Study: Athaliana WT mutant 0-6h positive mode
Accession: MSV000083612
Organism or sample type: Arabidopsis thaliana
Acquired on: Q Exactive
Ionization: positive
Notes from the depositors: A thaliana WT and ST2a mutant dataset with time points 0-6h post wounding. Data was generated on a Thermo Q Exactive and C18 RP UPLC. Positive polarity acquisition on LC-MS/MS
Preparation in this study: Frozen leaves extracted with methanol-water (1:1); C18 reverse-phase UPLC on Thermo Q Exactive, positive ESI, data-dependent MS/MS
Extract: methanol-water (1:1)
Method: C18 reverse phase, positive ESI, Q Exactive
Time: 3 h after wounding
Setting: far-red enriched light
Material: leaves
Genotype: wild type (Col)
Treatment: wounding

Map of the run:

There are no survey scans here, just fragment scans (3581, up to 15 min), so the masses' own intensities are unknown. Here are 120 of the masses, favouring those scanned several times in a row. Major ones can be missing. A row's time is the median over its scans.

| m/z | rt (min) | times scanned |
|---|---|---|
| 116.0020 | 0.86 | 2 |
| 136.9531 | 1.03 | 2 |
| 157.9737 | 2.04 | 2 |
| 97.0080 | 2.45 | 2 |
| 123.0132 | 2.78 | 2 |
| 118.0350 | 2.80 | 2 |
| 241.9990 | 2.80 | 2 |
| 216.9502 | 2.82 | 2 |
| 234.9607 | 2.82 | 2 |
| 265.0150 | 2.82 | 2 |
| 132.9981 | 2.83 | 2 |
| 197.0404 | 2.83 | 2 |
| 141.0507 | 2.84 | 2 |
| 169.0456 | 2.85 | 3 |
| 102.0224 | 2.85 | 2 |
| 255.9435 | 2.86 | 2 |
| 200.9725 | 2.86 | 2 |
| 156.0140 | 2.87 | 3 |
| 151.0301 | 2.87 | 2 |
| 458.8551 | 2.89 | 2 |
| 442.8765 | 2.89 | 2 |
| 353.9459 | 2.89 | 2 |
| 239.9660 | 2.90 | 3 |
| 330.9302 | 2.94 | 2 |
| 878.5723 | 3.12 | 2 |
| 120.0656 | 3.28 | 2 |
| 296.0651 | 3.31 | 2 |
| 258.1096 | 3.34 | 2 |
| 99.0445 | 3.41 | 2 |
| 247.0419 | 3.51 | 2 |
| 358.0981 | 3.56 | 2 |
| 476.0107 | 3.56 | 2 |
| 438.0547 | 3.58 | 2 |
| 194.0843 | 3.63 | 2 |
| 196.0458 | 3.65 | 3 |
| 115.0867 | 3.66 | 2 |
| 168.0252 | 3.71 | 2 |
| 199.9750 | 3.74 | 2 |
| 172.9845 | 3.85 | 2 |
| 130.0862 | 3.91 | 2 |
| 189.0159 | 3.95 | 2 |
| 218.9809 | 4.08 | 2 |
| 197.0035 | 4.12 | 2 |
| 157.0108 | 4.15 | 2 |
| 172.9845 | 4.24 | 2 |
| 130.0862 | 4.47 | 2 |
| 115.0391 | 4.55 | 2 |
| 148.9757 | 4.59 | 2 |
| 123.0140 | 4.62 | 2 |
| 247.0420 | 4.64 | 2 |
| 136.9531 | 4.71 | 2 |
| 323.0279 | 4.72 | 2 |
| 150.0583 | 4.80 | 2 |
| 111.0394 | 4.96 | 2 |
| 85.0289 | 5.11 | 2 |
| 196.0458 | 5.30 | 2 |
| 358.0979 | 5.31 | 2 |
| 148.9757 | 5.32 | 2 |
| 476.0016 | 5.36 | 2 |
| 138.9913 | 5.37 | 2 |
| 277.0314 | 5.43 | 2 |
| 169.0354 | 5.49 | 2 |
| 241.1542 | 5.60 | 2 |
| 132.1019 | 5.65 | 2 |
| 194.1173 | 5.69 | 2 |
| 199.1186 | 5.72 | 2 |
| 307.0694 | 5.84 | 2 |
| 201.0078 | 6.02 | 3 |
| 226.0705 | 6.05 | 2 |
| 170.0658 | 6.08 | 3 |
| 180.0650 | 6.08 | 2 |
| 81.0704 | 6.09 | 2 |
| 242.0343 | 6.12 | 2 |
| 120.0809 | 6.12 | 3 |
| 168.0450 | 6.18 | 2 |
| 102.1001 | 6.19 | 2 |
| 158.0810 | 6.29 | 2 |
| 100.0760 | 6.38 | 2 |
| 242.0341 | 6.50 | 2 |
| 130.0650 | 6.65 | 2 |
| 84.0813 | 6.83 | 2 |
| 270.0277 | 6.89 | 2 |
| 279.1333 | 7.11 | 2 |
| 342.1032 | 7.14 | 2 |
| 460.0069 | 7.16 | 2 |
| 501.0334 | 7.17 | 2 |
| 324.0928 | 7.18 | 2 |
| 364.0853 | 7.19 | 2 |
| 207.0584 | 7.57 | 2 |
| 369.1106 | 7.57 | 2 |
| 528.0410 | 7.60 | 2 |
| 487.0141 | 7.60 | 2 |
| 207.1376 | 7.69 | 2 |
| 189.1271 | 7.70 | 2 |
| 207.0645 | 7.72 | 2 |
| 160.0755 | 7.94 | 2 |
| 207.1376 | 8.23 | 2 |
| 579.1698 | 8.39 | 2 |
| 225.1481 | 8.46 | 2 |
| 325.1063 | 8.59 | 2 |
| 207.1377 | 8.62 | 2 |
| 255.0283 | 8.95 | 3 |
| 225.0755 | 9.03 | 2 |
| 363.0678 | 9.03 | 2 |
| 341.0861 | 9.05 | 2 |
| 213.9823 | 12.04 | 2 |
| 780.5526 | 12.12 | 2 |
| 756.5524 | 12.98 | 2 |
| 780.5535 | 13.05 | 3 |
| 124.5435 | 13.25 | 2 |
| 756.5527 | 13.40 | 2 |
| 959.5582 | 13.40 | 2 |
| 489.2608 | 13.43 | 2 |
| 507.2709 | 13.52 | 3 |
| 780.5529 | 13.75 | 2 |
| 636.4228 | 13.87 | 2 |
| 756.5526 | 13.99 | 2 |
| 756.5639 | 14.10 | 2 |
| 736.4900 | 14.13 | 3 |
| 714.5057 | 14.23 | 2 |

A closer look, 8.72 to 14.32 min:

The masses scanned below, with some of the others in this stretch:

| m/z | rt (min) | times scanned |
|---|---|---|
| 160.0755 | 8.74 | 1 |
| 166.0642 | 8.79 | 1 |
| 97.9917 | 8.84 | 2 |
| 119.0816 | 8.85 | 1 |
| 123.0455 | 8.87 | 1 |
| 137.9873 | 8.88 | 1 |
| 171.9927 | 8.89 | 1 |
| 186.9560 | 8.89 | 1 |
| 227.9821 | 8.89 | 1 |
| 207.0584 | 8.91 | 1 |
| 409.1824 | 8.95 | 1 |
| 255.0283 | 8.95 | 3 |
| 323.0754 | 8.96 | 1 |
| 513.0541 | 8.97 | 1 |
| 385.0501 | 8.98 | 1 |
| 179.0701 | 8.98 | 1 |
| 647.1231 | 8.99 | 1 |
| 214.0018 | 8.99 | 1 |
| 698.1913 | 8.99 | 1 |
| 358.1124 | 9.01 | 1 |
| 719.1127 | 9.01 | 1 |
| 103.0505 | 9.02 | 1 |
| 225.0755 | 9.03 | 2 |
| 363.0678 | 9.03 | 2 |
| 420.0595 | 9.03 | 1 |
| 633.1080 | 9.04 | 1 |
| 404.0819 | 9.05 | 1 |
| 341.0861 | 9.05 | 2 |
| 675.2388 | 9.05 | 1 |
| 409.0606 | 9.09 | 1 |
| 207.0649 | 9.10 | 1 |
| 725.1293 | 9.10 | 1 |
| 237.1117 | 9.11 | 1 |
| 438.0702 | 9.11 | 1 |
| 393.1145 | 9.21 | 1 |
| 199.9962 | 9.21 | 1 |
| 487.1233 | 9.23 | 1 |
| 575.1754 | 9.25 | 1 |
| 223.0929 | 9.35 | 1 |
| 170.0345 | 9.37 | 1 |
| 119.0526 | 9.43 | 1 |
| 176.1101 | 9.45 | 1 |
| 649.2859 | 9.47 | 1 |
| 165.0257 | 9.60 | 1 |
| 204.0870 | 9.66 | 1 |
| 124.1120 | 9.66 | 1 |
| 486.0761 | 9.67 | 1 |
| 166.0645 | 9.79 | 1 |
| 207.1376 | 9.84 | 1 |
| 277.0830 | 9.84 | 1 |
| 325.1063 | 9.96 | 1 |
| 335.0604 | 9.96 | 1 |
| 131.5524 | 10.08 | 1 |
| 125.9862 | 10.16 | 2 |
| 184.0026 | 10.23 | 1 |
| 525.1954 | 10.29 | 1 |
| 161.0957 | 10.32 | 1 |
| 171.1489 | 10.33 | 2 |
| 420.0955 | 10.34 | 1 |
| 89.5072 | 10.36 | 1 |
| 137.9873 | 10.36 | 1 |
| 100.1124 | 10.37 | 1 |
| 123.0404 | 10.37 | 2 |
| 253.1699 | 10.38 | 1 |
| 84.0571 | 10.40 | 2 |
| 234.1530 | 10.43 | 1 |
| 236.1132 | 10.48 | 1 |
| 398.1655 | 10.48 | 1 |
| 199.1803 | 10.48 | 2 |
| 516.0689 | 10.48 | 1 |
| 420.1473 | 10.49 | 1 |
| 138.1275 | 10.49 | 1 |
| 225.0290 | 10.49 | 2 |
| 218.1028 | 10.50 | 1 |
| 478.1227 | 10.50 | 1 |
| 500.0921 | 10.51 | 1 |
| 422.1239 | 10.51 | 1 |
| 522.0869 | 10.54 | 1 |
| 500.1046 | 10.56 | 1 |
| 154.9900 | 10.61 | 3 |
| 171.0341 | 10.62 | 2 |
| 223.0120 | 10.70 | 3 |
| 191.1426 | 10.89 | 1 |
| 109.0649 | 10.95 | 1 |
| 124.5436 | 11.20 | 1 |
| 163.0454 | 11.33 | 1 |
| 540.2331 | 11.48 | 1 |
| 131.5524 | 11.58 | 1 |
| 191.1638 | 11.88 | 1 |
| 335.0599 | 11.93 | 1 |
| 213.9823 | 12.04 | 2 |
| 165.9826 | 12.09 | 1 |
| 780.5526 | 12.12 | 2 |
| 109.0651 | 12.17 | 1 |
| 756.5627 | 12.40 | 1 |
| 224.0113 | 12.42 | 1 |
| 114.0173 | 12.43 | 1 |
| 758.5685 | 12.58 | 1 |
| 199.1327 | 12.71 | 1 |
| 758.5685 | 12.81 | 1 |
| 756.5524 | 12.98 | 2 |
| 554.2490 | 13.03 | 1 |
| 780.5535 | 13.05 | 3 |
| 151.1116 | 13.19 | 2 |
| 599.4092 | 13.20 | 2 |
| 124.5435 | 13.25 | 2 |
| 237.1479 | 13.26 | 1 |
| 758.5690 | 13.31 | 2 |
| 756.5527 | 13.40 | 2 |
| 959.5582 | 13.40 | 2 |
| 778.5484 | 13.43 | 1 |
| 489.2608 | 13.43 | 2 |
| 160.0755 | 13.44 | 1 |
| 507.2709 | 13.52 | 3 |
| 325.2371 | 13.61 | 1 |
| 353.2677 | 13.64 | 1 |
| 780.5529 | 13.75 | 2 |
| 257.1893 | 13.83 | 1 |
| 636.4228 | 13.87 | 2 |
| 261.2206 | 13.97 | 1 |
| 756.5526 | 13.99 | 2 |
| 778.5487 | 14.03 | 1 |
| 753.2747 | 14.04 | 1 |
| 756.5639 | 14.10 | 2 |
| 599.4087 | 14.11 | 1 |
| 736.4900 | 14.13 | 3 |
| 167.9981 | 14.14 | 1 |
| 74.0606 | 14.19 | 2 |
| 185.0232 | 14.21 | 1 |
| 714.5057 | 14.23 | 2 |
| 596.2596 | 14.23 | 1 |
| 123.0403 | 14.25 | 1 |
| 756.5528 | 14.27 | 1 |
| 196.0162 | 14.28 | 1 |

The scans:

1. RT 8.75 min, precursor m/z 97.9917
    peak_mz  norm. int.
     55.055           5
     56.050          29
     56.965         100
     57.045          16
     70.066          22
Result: Not annotated.

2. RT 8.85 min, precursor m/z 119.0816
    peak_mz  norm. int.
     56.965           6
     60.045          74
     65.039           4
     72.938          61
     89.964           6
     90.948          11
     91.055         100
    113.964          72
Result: Tentative composition C4H11N2O2+. Much of the strong signal is not assigned to this ion.

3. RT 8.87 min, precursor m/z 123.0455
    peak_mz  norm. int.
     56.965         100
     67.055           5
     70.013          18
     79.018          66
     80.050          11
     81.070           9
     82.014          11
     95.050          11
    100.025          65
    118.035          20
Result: Small ions: 95.050 C6H7O+, 79.018 C5H3O+.

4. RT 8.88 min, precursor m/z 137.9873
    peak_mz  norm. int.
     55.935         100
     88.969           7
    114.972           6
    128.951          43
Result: Likely inorganic or metal-containing ion. Confidence 0.80.

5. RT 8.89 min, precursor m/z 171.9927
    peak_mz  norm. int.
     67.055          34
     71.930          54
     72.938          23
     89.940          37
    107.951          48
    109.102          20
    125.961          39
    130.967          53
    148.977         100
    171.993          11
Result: Likely inorganic or metal-containing ion. Confidence 0.80.

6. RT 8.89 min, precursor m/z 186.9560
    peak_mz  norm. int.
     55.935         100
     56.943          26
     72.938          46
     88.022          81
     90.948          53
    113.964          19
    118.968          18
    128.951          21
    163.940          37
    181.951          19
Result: Likely inorganic or metal-containing ion. Confidence 0.80.

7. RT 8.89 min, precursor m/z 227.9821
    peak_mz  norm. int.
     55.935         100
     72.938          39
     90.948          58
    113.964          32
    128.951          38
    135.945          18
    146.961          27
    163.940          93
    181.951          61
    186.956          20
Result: Likely inorganic or metal-containing ion. Confidence 0.80.

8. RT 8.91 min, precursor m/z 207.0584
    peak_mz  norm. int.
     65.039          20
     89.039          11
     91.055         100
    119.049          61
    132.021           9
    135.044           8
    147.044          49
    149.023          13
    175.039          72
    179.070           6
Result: Small ions: 91.055 C7H7+, 89.039 C7H5+, 65.039 C5H5+. Possible markers: 91.055 (benzyl or tropylium).

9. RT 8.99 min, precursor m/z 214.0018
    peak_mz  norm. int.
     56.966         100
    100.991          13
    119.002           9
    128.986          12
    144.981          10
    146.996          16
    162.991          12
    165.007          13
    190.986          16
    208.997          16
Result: Reads as calcium adduct ion (CaC6H8NO5+). Confidence 0.94.

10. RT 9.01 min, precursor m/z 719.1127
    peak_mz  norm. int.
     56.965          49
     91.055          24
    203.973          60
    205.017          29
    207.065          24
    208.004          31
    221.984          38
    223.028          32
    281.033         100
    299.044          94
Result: Candidate ion formulas, none certain: C28H31O20S+ 0.31. Small ions: 91.055 C7H7+. Possible markers: 91.055 (benzyl or tropylium).

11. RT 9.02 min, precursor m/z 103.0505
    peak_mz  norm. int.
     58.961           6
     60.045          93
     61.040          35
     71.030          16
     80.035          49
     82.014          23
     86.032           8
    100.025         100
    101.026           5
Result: Precursor loses C2H2O to 61.040, HNCO to 60.045. Small ions: 60.045 C2H6NO+.

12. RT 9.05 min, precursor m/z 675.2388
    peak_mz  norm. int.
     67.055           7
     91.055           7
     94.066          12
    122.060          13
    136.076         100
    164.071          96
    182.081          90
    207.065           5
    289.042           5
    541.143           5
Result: Candidate ion formulas, none certain: C32H39N2O14+ 0.17. Small ions: 136.076 C8H10NO+, 122.060 C7H8NO+, 94.066 C6H8N+, 91.055 C7H7+. Possible markers: 136.076 (tyrosine immonium).

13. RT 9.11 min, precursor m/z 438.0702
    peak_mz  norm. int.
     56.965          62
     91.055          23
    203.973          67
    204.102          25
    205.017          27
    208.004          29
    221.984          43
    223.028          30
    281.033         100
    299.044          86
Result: Likely metal adduct ion. Confidence 0.59.

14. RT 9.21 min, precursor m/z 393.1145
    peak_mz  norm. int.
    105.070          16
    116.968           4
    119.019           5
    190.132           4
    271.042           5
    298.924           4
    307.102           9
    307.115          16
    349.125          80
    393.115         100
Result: Precursor loses CO2 to 349.125, C3H2O3 to 307.115. Small ions: 105.070 C8H9+.

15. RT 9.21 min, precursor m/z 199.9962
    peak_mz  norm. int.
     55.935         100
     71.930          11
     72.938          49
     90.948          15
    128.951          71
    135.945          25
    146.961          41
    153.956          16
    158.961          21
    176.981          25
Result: Likely inorganic or metal-containing ion. Confidence 0.80.

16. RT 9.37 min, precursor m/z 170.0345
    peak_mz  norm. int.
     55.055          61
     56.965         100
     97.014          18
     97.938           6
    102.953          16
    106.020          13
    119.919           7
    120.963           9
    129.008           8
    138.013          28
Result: Precursor loses CH2O2 + H2O to 106.020.

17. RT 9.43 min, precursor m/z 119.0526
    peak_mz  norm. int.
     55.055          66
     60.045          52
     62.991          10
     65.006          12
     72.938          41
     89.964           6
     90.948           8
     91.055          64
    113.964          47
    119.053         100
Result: Tentative composition C5H11OS+. The call may need more than this one scan.

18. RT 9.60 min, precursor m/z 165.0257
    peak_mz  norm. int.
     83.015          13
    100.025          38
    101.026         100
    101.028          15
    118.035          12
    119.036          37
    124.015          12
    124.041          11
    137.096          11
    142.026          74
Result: No annotation.

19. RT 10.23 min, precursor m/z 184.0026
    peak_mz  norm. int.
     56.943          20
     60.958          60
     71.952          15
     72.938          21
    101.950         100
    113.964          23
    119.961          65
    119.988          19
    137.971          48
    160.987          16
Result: Likely inorganic or metal-containing ion. Confidence 0.80.

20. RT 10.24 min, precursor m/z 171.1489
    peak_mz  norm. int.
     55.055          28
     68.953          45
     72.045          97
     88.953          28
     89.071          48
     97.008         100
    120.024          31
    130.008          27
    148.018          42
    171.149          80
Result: The ion is C9H19N2O+. Much of the strong signal is not assigned to this ion.

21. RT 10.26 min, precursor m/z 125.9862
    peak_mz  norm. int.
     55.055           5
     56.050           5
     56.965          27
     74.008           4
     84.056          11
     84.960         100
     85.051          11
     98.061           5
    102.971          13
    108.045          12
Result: Reads as calcium adduct ion (CaC3H4NO2+). Confidence 0.65.

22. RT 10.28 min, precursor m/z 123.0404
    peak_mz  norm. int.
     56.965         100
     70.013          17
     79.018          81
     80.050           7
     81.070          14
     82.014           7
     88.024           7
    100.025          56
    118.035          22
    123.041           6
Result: Unknown.

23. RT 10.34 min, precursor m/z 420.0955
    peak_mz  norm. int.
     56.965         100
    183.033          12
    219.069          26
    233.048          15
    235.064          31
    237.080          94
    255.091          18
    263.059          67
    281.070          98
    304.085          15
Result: Reads as calcium adduct ion (CaC18H22NO8+). Confidence 0.85.

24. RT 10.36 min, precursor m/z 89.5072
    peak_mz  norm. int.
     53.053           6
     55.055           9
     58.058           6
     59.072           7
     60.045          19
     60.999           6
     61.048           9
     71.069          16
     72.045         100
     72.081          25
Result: No confident match or formula.

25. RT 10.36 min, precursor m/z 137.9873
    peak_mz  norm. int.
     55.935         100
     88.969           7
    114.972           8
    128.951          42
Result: Likely inorganic or metal-containing ion. Confidence 0.80.

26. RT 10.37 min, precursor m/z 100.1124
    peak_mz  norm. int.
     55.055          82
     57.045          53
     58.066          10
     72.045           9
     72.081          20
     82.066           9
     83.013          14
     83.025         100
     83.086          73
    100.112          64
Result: Tentative composition C6H14N+. Confidence 0.88. Class: Organonitrogen compounds.
Peak assignments: 100.112: precursor | 83.086: C6H11+ (NH3 lost) | 72.081: C4H10N+ (C2H4 lost) | 58.066: C3H8N+ (C3H6 lost) | 55.055: C4H7+ (C2H7N lost)

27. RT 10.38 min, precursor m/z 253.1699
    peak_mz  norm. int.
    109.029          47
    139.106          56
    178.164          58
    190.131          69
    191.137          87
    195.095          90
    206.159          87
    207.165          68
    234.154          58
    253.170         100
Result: Precursor loses CH2O2 to 207.165.

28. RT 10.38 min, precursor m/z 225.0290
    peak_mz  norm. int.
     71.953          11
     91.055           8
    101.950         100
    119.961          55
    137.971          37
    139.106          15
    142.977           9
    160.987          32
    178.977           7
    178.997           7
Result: Likely inorganic or metal-containing ion. Confidence 0.80.

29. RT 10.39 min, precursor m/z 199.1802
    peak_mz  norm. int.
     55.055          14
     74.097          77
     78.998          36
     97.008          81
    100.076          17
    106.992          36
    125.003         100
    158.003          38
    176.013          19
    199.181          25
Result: Tentative composition C11H23N2O+. Much of the strong signal is not assigned to this ion.

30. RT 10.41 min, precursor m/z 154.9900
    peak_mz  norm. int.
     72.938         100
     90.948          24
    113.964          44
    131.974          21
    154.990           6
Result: Likely inorganic or metal-containing ion. Confidence 0.80.

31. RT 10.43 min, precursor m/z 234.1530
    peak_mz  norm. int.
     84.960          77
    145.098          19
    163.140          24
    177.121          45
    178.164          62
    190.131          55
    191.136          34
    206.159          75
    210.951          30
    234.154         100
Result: Precursor loses CO to 206.159.

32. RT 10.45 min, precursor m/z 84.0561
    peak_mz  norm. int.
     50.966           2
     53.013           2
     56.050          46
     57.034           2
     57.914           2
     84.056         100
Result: C3H6N3+; most likely C3H5N3 as [M+H]+. No structure assigned.

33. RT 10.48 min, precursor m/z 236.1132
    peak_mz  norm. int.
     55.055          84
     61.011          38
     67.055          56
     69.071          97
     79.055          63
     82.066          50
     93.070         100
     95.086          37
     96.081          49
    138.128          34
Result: Tentative composition C10H22NOS2+. Confidence 0.58.
Peak assignments: 138.128: C9H16N+ | 96.081: C6H10N+ | 95.086: C7H11+ | 93.070: C7H9+ | 82.066: C5H8N+ | 79.055: C6H7+ | 69.071: C5H9+ | 67.055: C5H7+ | 61.011: C2H5S+ | 55.055: C4H7+
Ranked candidates for C10H21NOS2 [M+H]+: 0.41 9-[(methylthio)nonyl]thiohydroximic acid, CSCCCCCCCCC(S)=NO | 0.59 other

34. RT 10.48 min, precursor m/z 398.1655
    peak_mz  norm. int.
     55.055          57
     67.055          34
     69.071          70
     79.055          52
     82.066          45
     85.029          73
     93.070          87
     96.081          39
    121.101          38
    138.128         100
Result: Tentatively 8-methylthiooctylglucosinolate, CSCCCCCCCCC(=NO)SC1OC(CO)C(O)C(O)C1O or a related isomer (C16H31NO6S2, [M+H]+). Confidence 0.62. Class: Organooxygen compounds.
Peak assignments: 138.128: C9H16N+ | 121.101: C9H13+ | 96.081: C6H10N+ | 93.070: C7H9+ | 85.029: C4H5O2+ | 82.066: C5H8N+ | 79.055: C6H7+ | 69.071: C5H9+ | 67.055: C5H7+ | 55.055: C4H7+
Ranked candidates for C16H31NO6S2 [M+H]+: 0.31 8-methylthiooctylglucosinolate, CSCCCCCCCCC(=NO)SC1OC(CO)C(O)C(O)C1O | 0.69 other

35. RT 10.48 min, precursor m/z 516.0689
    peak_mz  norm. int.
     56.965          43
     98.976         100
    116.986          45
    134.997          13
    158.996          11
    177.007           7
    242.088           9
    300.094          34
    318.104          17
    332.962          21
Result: Reads as calcium adduct ion (CaC18H23N3O10Cl+). Confidence 0.51.

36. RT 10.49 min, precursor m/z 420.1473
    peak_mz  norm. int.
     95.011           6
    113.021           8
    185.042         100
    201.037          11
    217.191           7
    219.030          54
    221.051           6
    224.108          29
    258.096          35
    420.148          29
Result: Elutes with scan 34, and together they fit one molecule, C16H31NO6S2, as [M+H]+ there and [M+Na]+ here. [M+Na]+ of C16H31NO6S2; best candidate, uncertain: 8-methylthiooctylglucosinolate, CSCCCCCCCCC(=NO)SC1OC(CO)C(O)C(O)C1O. Confidence 0.53. Class: Organooxygen compounds.
Peak assignments: 420.148: precursor | 113.021: C3H6NaO3+ | 95.011: C3H4NaO2+
Ranked candidates for C16H31NO6S2 [M+Na]+: 0.53 8-methylthiooctylglucosinolate, CSCCCCCCCCC(=NO)SC1OC(CO)C(O)C(O)C1O | 0.47 other

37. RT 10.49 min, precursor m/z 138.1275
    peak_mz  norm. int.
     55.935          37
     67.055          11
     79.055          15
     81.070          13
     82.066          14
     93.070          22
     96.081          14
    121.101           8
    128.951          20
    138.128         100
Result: The ion is C9H16N+. Possibly formed in the source. Confidence 0.98.
Peak assignments: 138.128: precursor | 121.101: C9H13+ (NH3 lost) | 96.081: C6H10N+ (C3H6 lost) | 93.070: C7H9+ (C2H7N lost) | 82.066: C5H8N+ (C4H8 lost) | 81.070: C6H9+ (C3H7N lost) | 79.055: C6H7+ (C3H9N lost) | 67.055: C5H7+ (C4H9N lost)

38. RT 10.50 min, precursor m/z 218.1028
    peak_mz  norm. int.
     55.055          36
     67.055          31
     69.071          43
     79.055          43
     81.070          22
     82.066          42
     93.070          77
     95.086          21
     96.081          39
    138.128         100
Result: C10H20NS2+; most likely C10H19NS2 as [M+H]+. No structure assigned. Confidence 0.84.
Peak assignments: 138.128: C9H16N+ (CH4S2 lost) | 96.081: C6H10N+ | 95.086: C7H11+ | 93.070: C7H9+ | 82.066: C5H8N+ | 81.070: C6H9+ | 79.055: C6H7+ | 69.071: C5H9+ | 67.055: C5H7+ | 55.055: C4H7+

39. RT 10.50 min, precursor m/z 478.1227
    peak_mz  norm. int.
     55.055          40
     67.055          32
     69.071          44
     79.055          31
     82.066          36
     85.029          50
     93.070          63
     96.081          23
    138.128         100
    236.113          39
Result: Likely (Methylsulfanyl)octyl glucosinolate, CSCCCCCCCCC(=NOS(=O)(=O)O)SC1OC(CO)C(O)C(O)C1O or a close isomer (C16H31NO9S3, [M+H]+). Confidence 0.84. Class: Organooxygen compounds.
Peak assignments: 138.128: C9H16N+ | 96.081: C6H10N+ | 93.070: C7H9+ | 85.029: C4H5O2+ | 82.066: C5H8N+ | 79.055: C6H7+ | 69.071: C5H9+ | 67.055: C5H7+ | 55.055: C4H7+
Ranked candidates for C16H31NO9S3 [M+H]+: 0.43 (Methylsulfanyl)octyl glucosinolate, CSCCCCCCCCC(=NOS(=O)(=O)O)SC1OC(CO)C(O)C(O)C1O | 0.57 other

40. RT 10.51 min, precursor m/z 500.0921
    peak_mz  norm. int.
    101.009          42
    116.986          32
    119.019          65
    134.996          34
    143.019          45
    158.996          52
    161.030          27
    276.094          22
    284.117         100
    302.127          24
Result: No annotation.

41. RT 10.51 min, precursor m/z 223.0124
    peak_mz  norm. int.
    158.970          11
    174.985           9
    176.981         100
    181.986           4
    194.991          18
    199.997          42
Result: Likely metal adduct ion. Confidence 0.66.

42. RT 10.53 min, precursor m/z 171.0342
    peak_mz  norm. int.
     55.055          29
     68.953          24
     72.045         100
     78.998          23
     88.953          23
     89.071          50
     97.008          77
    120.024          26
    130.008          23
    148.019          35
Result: Small ions: 55.055 C4H7+.

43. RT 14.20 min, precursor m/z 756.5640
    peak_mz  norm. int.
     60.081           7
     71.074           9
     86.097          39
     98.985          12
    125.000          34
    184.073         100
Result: Small ions: 86.097 C5H12N+, 60.081 C3H10N+.

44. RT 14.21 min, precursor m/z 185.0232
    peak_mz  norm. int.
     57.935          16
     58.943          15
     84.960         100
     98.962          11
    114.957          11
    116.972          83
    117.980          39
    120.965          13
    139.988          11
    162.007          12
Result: Likely inorganic or metal-containing ion. Confidence 0.80.

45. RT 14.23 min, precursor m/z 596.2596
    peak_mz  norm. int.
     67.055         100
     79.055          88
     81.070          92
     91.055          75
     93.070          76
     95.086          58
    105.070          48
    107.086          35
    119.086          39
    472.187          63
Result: Candidate ion formulas, none certain: C31H38N3O9+ 0.17. Small ions: 119.086 C9H11+, 107.086 C8H11+, 105.070 C8H9+, 95.086 C7H11+, 93.070 C7H9+, 91.055 C7H7+, 81.070 C6H9+, 79.055 C6H7+, 67.055 C5H7+. Possible markers: 91.055 (benzyl or tropylium).

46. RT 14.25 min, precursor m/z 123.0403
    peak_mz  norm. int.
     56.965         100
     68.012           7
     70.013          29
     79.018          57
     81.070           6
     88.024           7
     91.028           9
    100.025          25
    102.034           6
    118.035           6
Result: Unknown.

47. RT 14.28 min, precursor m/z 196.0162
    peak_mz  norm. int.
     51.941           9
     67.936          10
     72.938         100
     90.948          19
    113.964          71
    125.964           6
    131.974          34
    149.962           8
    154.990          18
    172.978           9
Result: Likely inorganic or metal-containing ion. Confidence 0.80.

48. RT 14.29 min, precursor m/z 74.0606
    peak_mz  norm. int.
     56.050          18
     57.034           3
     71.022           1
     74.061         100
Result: Tentative composition C3H8NO+. Confidence 0.89.
Peak assignments: 74.061: precursor | 57.034: C3H5O+ (NH3 lost) | 56.050: C3H6N+ (H2O lost)
Ranked candidates for C3H7NO [M+H]+: 0.15 2-aminoprop-2-en-1-ol, C=C(N)CO | 0.11 N-Methylacetamide, CNC(C)=O | 0.09 Propanamide, CCC(N)=O | 0.08 3-aminoprop-2-en-1-ol, NC=CCO | 0.07 Aminoacetone, CC(=O)CN | 0.50 other

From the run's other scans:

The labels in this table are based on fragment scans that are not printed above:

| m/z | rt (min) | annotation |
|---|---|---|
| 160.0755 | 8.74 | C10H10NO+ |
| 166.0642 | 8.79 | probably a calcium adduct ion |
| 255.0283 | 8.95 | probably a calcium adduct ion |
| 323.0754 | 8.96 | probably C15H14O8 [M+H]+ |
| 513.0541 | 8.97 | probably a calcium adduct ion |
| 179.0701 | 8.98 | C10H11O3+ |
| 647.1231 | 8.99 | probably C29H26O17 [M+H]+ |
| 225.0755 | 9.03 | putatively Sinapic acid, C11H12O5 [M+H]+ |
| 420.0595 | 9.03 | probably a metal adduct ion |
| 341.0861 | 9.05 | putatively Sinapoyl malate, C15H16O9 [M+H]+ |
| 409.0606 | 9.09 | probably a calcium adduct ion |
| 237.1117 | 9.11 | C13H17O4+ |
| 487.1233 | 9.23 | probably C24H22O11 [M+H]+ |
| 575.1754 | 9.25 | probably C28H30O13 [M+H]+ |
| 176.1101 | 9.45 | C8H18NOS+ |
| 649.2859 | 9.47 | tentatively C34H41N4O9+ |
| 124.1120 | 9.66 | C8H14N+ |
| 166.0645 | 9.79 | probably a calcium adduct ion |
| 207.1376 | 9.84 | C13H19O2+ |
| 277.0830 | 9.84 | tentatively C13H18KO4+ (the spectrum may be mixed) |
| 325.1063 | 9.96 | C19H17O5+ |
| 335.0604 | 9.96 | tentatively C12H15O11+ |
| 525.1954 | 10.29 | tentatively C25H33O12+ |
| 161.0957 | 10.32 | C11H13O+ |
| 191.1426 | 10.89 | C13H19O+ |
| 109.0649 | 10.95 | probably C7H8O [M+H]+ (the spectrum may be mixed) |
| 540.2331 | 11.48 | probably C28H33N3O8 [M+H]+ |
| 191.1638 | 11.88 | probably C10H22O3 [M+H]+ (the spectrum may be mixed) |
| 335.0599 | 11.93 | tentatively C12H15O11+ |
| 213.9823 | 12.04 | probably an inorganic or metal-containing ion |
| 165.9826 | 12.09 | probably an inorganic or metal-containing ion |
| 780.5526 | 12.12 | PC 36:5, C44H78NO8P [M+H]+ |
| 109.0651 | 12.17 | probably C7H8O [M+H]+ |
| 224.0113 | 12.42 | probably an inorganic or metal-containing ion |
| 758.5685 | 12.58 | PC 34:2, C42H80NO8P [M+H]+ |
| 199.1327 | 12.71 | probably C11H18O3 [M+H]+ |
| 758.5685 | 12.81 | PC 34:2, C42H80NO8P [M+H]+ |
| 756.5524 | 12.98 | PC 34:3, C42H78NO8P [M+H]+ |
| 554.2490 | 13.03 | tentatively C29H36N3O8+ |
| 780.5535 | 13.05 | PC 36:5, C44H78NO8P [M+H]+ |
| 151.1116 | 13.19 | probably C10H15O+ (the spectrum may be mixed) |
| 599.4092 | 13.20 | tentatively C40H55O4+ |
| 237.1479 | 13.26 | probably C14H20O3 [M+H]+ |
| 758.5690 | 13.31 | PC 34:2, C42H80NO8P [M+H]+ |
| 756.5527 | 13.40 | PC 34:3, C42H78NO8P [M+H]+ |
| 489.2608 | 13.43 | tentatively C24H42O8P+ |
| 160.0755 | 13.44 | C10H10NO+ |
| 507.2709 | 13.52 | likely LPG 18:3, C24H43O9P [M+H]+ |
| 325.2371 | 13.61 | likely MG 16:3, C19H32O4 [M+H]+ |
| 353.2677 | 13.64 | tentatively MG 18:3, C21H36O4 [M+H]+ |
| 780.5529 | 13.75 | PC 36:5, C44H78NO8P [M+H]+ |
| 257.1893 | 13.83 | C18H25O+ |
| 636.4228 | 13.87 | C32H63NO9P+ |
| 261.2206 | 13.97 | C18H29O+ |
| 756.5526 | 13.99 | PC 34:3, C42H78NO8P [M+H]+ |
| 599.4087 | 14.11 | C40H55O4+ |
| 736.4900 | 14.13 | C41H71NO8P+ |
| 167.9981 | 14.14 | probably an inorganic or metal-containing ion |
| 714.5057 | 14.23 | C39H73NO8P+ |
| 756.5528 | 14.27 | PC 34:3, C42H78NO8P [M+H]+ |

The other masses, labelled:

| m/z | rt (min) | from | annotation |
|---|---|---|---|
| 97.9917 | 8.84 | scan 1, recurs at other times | unknown (perhaps background, or a peak's tail) |
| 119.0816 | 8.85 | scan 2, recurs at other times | tentatively C4H11N2O2+ (the spectrum may be mixed) (perhaps background, or a peak's tail) |
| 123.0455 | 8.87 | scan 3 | unknown |
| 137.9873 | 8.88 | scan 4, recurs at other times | probably an inorganic or metal-containing ion (perhaps background, or a peak's tail) |
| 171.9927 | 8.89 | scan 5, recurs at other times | probably an inorganic or metal-containing ion (perhaps background, or a peak's tail) |
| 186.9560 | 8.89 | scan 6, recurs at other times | probably an inorganic or metal-containing ion (perhaps background, or a peak's tail) |
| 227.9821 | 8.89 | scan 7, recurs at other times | probably an inorganic or metal-containing ion (perhaps background, or a peak's tail) |
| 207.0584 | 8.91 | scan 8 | unknown |
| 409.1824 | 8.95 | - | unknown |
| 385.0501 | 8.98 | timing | probably [M+2Na-H]+ of the molecule that gives 341.0861 (putatively Sinapoyl malate) |
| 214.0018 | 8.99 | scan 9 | probably a calcium adduct ion |
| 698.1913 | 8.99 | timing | probably [2M+NH4]+ of the molecule that gives 341.0861 (putatively Sinapoyl malate) |
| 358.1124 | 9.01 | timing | probably [M+NH4]+ of the molecule that gives 341.0861 (putatively Sinapoyl malate) |
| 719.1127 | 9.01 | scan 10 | unknown |
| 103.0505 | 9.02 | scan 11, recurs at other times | unknown (perhaps background, or a peak's tail) |
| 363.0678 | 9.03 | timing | probably [M+Na]+ of the molecule that gives 341.0861 (putatively Sinapoyl malate) |
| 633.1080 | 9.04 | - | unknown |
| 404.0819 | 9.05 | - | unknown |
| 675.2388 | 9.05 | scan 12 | unknown |
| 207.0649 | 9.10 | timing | probably [M+H-H2O]+ of the molecule that gives 225.0755 (putatively Sinapic acid) |
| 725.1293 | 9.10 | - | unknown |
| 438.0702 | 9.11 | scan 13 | probably a metal adduct ion |
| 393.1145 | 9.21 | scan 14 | unknown |
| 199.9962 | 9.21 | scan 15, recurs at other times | probably an inorganic or metal-containing ion (perhaps background, or a peak's tail) |
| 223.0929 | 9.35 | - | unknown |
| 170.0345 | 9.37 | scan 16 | unknown |
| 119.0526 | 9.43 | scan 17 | tentatively C5H11OS+ |
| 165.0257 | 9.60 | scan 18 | unknown |
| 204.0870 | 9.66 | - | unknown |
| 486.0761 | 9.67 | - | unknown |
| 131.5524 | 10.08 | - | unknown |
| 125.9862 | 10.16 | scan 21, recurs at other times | probably a calcium adduct ion (perhaps background, or a peak's tail) |
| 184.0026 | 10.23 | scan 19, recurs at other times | probably an inorganic or metal-containing ion (perhaps background, or a peak's tail) |
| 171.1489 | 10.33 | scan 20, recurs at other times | probably C9H19N2O+ (the spectrum may be mixed) (perhaps background, or a peak's tail) |
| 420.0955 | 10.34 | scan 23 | probably a calcium adduct ion |
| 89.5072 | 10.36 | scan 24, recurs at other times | unknown (perhaps background, or a peak's tail) |
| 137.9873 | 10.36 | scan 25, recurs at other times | probably an inorganic or metal-containing ion (perhaps background, or a peak's tail) |
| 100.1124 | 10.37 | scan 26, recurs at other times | tentatively C6H14N+ (perhaps background, or a peak's tail) |
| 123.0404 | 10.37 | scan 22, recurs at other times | unknown (perhaps background, or a peak's tail) |
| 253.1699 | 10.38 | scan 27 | unknown |
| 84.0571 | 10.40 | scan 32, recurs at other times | probably C3H5N3 [M+H]+ (perhaps background, or a peak's tail) |
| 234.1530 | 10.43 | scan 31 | unknown |
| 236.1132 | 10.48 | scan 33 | tentatively C10H22NOS2+ |
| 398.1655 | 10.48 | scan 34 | tentatively 8-methylthiooctylglucosinolate or an isomer, C16H31NO6S2 [M+H]+ |
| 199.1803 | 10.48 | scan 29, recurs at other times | tentatively C11H23N2O+ (the spectrum may be mixed) (perhaps background, or a peak's tail) |
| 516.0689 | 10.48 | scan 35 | probably a calcium adduct ion |
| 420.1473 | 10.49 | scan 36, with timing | probably [M+Na]+ of the molecule that gives 398.1655 (tentatively 8-methylthiooctylglucosinolate or an isomer) |
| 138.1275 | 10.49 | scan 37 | C9H16N+ |
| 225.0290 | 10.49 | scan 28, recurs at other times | probably an inorganic or metal-containing ion (perhaps background, or a peak's tail) |
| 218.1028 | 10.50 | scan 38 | probably C10H19NS2 [M+H]+ |
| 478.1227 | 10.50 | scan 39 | likely (Methylsulfanyl)octyl glucosinolate or an isomer, C16H31NO9S3 [M+H]+ |
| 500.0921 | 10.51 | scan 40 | unknown |
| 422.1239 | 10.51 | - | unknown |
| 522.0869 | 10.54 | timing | probably [M+2Na-H]+ of the molecule that gives 478.1227 (likely (Methylsulfanyl)octyl glucosinolate or an isomer) |
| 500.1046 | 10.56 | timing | probably [M+Na]+ of the molecule that gives 478.1227 (likely (Methylsulfanyl)octyl glucosinolate or an isomer) |
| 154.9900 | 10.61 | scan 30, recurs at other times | probably an inorganic or metal-containing ion (perhaps background, or a peak's tail) |
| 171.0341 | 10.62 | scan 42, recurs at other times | unknown (perhaps background, or a peak's tail) |
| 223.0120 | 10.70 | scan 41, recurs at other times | probably a metal adduct ion (perhaps background, or a peak's tail) |
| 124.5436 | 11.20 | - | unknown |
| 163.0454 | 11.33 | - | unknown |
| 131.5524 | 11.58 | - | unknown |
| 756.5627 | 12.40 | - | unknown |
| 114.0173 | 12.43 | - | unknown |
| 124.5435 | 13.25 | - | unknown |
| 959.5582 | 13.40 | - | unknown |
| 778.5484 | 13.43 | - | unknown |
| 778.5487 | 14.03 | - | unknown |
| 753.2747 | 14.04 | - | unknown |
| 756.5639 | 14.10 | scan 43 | unknown |
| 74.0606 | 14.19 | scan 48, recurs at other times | tentatively C3H8NO+ (perhaps background, or a peak's tail) |
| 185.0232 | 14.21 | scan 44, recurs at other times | probably an inorganic or metal-containing ion (perhaps background, or a peak's tail) |
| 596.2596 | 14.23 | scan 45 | unknown |
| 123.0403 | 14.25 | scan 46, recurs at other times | unknown (perhaps background, or a peak's tail) |
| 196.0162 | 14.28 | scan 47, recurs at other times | probably an inorganic or metal-containing ion (perhaps background, or a peak's tail) |

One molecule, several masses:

- At 9.03 min, 2 masses probably come from one molecule, putatively Sinapic acid (C11H12O5): 225.0755 [M+H]+ and 207.0649 [M+H-H2O]+.
- At 9.05 min, 5 masses probably come from one molecule, putatively Sinapoyl malate (C15H16O9): 341.0861 [M+H]+, 363.0678 [M+Na]+, 358.1124 [M+NH4]+, 385.0501 [M+2Na-H]+ and 698.1913 [2M+NH4]+.
- At 10.48 min, 2 masses probably come from one molecule, tentatively 8-methylthiooctylglucosinolate or an isomer (C16H31NO6S2): 398.1655 [M+H]+ and 420.1473 [M+Na]+.
- At 10.50 min, 3 masses probably come from one molecule, likely (Methylsulfanyl)octyl glucosinolate or an isomer (C16H31NO9S3): 478.1227 [M+H]+, 500.1046 [M+Na]+ and 522.0869 [M+2Na-H]+.